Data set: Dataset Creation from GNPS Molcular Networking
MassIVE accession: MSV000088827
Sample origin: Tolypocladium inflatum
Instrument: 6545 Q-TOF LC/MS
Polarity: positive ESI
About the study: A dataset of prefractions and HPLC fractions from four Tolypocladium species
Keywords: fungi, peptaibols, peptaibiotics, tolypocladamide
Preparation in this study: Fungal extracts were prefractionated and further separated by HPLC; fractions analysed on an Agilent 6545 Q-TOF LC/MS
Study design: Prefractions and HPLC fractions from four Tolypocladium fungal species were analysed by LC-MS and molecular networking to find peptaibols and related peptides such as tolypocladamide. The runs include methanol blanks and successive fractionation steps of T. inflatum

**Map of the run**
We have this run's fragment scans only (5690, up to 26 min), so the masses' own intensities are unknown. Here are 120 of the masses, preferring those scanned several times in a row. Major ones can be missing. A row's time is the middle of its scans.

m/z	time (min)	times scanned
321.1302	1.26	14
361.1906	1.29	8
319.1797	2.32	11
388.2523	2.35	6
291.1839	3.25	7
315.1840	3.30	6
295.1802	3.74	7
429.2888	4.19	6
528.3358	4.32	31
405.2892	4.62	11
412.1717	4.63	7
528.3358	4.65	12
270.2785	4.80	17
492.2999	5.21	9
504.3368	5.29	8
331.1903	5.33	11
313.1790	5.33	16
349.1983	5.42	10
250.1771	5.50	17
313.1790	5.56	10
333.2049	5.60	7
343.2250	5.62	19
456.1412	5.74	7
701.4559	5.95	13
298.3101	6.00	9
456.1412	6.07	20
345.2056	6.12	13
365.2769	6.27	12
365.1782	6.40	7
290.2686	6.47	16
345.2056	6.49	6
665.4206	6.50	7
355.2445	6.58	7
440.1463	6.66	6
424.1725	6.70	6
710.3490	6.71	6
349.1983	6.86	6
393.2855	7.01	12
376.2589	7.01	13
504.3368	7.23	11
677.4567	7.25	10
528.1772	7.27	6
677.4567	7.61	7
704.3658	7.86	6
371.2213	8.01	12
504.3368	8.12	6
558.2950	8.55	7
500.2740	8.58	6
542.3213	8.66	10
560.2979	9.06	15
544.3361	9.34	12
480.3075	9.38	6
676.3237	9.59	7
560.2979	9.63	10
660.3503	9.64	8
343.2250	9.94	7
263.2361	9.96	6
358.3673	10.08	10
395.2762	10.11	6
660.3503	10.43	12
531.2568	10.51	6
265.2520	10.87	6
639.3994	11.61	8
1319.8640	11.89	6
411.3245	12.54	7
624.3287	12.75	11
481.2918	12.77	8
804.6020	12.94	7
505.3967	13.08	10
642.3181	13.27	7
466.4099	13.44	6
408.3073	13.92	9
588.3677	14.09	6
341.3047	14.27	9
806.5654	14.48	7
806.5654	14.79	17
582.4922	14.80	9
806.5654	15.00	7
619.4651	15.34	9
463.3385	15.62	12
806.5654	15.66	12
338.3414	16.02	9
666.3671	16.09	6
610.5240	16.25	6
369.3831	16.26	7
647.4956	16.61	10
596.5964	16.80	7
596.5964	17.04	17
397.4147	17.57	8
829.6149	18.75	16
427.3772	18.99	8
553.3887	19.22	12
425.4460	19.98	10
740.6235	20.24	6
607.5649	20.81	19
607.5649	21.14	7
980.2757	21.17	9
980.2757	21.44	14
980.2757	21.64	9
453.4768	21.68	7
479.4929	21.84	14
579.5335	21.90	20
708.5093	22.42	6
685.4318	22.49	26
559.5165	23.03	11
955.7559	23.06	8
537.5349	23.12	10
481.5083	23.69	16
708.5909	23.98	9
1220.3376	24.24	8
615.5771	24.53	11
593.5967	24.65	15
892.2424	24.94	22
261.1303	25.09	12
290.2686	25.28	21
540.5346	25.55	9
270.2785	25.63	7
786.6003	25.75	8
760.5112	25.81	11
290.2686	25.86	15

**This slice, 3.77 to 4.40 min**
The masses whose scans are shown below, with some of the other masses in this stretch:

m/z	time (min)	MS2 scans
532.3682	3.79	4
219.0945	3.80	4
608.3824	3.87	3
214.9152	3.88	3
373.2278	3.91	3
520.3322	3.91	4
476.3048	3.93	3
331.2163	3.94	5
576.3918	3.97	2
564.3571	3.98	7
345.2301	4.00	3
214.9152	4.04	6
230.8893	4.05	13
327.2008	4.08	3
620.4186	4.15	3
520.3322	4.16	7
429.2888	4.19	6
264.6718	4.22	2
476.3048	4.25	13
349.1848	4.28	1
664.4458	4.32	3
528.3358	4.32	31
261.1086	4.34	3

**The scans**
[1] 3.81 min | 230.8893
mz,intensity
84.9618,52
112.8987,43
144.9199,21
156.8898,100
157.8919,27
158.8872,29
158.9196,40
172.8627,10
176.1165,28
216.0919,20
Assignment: Likely inorganic or metal-containing ion. A better scan would help confirm this. (p = 0.78)

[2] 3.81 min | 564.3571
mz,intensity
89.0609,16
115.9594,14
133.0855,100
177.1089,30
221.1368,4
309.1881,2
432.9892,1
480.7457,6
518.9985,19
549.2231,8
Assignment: [M+NH4]+ of C24H50O13; best candidate, uncertain: dodecaethylene glycol, OCCOCCOCCOCCOCCOCCOCCOCCOCCOCCOCCOCCO. A better scan would help confirm this. (p = 0.53).
Ranked candidates for C24H50O13 [M+NH4]+:
  dodecaethylene glycol, OCCOCCOCCOCCOCCOCCOCCOCCOCCOCCOCCOCCO: 53%
  none of these: 47%
Fragment ions:
  133.0855: C6H13O3+
  89.0609: C4H9O2+

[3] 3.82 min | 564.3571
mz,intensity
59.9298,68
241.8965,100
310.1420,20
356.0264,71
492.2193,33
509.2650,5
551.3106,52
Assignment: Tentative composition C24H54NO13+. A better scan would help confirm this. Much of the strong signal is not assigned to this ion.

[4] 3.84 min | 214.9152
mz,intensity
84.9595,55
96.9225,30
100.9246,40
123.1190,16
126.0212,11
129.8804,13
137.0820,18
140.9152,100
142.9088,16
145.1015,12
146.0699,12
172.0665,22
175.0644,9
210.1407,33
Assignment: Likely inorganic or metal-containing ion. A better scan would help confirm this. (p = 0.78)

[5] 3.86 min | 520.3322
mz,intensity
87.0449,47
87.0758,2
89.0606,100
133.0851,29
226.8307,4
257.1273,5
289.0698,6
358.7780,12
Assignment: [M+NH4]+ of C22H46O12: undecaethylene glycol, OCCOCCOCCOCCOCCOCCOCCOCCOCCOCCOCCO. (p = 0.92). Class: Organooxygen compounds.
Ranked candidates for C22H46O12 [M+NH4]+:
  undecaethylene glycol, OCCOCCOCCOCCOCCOCCOCCOCCOCCOCCOCCO: 92%
  none of these: 8%
Fragment ions:
  89.0606: C4H9O2+ (piece *CCOCCO)
  87.0449: C4H7O2+

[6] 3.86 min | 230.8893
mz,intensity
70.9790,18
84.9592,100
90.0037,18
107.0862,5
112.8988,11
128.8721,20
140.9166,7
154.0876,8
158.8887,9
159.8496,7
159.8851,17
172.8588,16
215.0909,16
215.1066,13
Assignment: Likely inorganic or metal-containing ion. (p = 0.65)

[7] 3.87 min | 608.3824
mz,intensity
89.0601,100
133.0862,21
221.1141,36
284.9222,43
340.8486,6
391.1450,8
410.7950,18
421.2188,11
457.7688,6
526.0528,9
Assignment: [M+NH4]+ of C26H54O14, probably HO-PEG13-OH, OCCOCCOCCOCCOCCOCCOCCOCCOCCOCCOCCOCCOCCO. (p = 0.83).
Ranked candidates for C26H54O14 [M+NH4]+:
  HO-PEG13-OH, OCCOCCOCCOCCOCCOCCOCCOCCOCCOCCOCCOCCOCCO: 83%
  none of these: 17%
Fragment ions:
  133.0862: C6H13O3+ (piece *CCOCCOCCO)
  89.0601: C4H9O2+ (piece *CCOCCO)

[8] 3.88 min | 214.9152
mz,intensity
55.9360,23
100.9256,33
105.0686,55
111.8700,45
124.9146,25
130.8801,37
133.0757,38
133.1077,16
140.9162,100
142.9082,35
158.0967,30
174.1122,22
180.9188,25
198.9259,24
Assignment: Likely inorganic or metal-containing ion. (p = 0.65)

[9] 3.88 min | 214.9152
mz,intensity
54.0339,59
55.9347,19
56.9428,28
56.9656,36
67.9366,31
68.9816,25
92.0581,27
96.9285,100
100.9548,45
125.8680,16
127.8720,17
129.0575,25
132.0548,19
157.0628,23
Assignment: Likely inorganic or metal-containing ion. (p = 0.65)

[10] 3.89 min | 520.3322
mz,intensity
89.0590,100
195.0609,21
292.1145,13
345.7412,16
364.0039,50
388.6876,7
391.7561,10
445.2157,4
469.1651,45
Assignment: Ion formula C22H50NO12+; adduct and structure open. A better scan would help confirm this. Much of the strong signal is not assigned to this ion.

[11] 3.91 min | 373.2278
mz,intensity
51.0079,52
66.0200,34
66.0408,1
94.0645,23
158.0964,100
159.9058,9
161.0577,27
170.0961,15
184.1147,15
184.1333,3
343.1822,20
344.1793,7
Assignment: Fragments with one fitting formula: 170.0961 C12H12N+, 158.0964 C11H12N+.

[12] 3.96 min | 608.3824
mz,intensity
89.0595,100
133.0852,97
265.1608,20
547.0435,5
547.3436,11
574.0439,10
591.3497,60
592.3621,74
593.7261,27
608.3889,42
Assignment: [M+NH4]+ of C26H54O14, probably HO-PEG13-OH, OCCOCCOCCOCCOCCOCCOCCOCCOCCOCCOCCOCCOCCO. (p = 0.83).
Ranked candidates for C26H54O14 [M+NH4]+:
  HO-PEG13-OH, OCCOCCOCCOCCOCCOCCOCCOCCOCCOCCOCCOCCOCCO: 83%
  none of these: 17%
Fragment ions:
  608.3889: precursor
  133.0852: C6H13O3+ (piece *CCOCCOCCO)
  89.0595: C4H9O2+ (piece *CCOCCO)

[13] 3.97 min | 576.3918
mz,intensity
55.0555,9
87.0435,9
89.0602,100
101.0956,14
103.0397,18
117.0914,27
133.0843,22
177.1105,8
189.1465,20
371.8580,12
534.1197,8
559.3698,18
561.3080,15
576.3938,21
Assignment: [M+NH4]+ of C26H54O12; best candidate, uncertain: CCCCOCCOCCOCCOCCOCCOCCOCCOCCOCCOCCOCCO. (p = 0.63). Class: Organooxygen compounds.
Ranked candidates for C26H54O12 [M+NH4]+:
  CCCCOCCOCCOCCOCCOCCOCCOCCOCCOCCOCCOCCO: 63%
  none of these: 37%
Fragment ions:
  576.3938: precursor
  559.3698: C26H55O12+
  117.0914: C6H13O2+
  103.0397: C4H7O3+
  101.0956: C6H13O+
  89.0602: C4H9O2+
  87.0435: C4H7O2+

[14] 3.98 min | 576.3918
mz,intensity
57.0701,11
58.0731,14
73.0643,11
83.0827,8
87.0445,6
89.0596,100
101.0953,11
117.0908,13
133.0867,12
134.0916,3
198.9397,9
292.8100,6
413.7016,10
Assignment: [M+NH4]+ of C26H54O12; best candidate, uncertain: CCCCOCCOCCOCCOCCOCCOCCOCCOCCOCCOCCOCCO. (p = 0.63). Class: Organooxygen compounds.
Ranked candidates for C26H54O12 [M+NH4]+:
  CCCCOCCOCCOCCOCCOCCOCCOCCOCCOCCOCCOCCO: 63%
  none of these: 37%
Fragment ions:
  133.0867: C6H13O3+
  117.0908: C6H13O2+
  101.0953: C6H13O+
  89.0596: C4H9O2+
  87.0445: C4H7O2+
  73.0643: C4H9O+
  57.0701: C4H9+

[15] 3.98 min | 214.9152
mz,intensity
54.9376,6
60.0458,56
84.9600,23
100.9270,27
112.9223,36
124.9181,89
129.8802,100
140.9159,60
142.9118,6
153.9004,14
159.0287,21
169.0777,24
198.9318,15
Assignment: Likely inorganic or metal-containing ion. (p = 0.65)

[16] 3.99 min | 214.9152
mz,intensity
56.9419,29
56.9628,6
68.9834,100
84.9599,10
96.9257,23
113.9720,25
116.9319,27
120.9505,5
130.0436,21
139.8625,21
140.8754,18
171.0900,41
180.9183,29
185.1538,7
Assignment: Likely inorganic or metal-containing ion. (p = 0.65)

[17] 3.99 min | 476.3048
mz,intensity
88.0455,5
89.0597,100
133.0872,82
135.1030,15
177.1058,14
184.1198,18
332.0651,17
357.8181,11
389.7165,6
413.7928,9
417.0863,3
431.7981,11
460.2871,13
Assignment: [M+NH4]+ of C20H42O11, probably decaethylene glycol, OCCOCCOCCOCCOCCOCCOCCOCCOCCOCCO.

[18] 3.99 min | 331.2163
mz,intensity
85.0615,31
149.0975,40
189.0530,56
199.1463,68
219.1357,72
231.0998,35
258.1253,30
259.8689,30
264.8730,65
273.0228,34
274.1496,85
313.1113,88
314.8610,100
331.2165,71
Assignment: Tentative composition C23H27N2+. A better scan would help confirm this. Much of the strong signal is not assigned to this ion.

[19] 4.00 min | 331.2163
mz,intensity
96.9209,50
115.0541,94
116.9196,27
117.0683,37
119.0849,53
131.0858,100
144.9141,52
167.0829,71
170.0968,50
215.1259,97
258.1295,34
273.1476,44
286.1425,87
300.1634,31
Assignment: Tentative composition C23H27N2+. Much of the strong signal is not assigned to this ion.

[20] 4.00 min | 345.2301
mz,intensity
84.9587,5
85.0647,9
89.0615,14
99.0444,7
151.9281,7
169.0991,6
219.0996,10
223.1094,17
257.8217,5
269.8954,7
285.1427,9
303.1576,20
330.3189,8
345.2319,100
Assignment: Fragments with one fitting formula: 99.0444 C5H7O2+, 85.0647 C5H9O+.

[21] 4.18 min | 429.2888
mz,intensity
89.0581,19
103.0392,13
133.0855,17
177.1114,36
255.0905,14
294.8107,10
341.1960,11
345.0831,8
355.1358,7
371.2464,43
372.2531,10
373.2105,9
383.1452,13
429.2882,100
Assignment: Fragments with one fitting formula: 103.0392 C4H7O3+.

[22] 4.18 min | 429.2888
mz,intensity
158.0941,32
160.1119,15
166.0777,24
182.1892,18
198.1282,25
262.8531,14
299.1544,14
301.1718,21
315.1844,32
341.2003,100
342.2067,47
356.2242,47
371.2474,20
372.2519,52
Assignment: Tentative composition C29H37N2O+.

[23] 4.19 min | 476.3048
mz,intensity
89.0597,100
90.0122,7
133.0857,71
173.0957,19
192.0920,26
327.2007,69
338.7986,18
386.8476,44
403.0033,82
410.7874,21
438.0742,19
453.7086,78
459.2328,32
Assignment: [M+NH4]+ of C20H42O11, probably decaethylene glycol, OCCOCCOCCOCCOCCOCCOCCOCCOCCOCCO.

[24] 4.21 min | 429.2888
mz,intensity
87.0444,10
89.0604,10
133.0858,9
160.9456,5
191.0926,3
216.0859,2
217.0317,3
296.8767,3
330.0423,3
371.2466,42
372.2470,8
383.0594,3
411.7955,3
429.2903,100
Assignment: Fragments with one fitting formula: 89.0604 C4H9O2+, 87.0444 C4H7O2+. Possible markers: 89.0604 (polyethylene glycol unit).

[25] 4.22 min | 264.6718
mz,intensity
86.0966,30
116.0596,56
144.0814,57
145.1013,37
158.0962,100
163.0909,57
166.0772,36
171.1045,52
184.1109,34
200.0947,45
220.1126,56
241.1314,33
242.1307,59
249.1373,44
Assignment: Unknown.

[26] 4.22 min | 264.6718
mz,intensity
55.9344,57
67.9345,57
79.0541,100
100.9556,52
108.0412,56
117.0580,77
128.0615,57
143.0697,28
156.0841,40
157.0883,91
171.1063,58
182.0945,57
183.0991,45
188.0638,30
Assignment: Not annotated.

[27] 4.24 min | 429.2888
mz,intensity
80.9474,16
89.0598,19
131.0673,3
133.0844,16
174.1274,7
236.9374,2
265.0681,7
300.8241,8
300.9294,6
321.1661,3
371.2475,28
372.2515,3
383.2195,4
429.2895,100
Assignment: Fragments with one fitting formula: 174.1274 C12H16N+, 89.0598 C4H9O2+. Possible markers: 89.0598 (polyethylene glycol unit).

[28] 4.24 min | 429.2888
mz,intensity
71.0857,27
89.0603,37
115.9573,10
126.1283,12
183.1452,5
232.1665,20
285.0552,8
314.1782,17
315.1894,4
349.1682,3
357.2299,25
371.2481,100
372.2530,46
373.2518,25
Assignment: Fragments with one fitting formula: 126.1283 C8H16N+, 89.0603 C4H9O2+, 71.0857 C5H11+. Possible markers: 89.0603 (polyethylene glycol unit).

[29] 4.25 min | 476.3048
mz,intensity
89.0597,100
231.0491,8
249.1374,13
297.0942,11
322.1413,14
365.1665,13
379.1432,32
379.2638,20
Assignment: [M+NH4]+ of C20H42O11, probably decaethylene glycol, OCCOCCOCCOCCOCCOCCOCCOCCOCCOCCO. (p = 0.81).
Ranked candidates for C20H42O11 [M+NH4]+:
  decaethylene glycol, OCCOCCOCCOCCOCCOCCOCCOCCOCCOCCO: 81%
  none of these: 19%
Fragment ions:
  249.1374: C14H19NO3+•
  89.0597: C4H9O2+ (piece *CCOCCO)

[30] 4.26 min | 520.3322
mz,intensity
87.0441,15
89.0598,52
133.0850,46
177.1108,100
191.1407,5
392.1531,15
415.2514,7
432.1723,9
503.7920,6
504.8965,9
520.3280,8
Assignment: Tentative composition C22H50NO12+. A better scan would help confirm this.

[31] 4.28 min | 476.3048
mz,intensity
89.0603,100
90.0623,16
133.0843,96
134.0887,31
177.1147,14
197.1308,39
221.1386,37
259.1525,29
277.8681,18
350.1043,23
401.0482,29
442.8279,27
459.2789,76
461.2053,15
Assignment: [M+NH4]+ of C20H42O11, probably decaethylene glycol, OCCOCCOCCOCCOCCOCCOCCOCCOCCOCCO. Much of the strong signal is not assigned to this ion.

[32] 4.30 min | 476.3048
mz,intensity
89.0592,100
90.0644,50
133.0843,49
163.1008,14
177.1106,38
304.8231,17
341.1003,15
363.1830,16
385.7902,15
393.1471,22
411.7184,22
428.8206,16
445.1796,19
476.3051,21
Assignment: [M+NH4]+ of C20H42O11, probably decaethylene glycol, OCCOCCOCCOCCOCCOCCOCCOCCOCCOCCO. Much of the strong signal is not assigned to this ion.

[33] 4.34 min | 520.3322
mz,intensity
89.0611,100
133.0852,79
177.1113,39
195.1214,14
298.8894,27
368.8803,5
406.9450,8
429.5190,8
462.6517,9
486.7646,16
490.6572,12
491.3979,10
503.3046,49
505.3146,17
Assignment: Ion formula C22H50NO12+; adduct and structure open. A better scan would help confirm this.

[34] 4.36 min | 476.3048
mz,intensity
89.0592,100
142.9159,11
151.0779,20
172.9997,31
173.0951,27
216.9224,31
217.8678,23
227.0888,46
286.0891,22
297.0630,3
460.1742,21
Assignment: [M+NH4]+ of C20H42O11, probably decaethylene glycol, OCCOCCOCCOCCOCCOCCOCCOCCOCCOCCO. Much of the strong signal is not assigned to this ion.

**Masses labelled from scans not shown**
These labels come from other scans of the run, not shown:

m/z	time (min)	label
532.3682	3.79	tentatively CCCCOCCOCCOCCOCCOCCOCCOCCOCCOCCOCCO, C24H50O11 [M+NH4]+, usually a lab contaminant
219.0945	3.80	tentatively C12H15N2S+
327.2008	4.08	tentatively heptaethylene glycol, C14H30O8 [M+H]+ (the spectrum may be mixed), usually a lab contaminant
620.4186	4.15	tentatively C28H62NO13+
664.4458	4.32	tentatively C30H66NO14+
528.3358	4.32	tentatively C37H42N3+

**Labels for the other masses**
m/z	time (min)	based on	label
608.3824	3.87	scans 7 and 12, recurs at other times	likely HO-PEG13-OH, C26H54O14 [M+NH4]+, usually a lab contaminant (perhaps background, or a peak's tail)
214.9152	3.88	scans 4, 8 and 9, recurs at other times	probably an inorganic or metal-containing ion (perhaps background, or a peak's tail)
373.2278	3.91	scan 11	not assigned
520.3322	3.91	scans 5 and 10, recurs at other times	undecaethylene glycol, C22H46O12 [M+NH4]+, usually a lab contaminant (perhaps background, or a peak's tail)
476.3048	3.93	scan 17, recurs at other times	likely decaethylene glycol, C20H42O11 [M+NH4]+, usually a lab contaminant (perhaps background, or a peak's tail)
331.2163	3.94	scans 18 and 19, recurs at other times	tentatively C23H27N2+ (the spectrum may be mixed) (perhaps background, or a peak's tail)
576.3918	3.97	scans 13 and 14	tentatively CCCCOCCOCCOCCOCCOCCOCCOCCOCCOCCOCCOCCO, C26H54O12 [M+NH4]+, usually a lab contaminant
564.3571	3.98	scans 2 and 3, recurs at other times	tentatively dodecaethylene glycol, C24H50O13 [M+NH4]+, usually a lab contaminant (perhaps background, or a peak's tail)
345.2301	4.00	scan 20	not assigned
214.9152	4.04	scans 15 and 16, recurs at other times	probably an inorganic or metal-containing ion (perhaps background, or a peak's tail)
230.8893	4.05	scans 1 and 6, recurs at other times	probably an inorganic or metal-containing ion (perhaps background, or a peak's tail)
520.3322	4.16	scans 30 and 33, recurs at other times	tentatively C22H50NO12+ (perhaps background, or a peak's tail)
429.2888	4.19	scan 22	tentatively C29H37N2O+
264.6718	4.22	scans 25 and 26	not assigned
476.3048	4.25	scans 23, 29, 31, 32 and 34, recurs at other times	likely decaethylene glycol, C20H42O11 [M+NH4]+, usually a lab contaminant (perhaps background, or a peak's tail)
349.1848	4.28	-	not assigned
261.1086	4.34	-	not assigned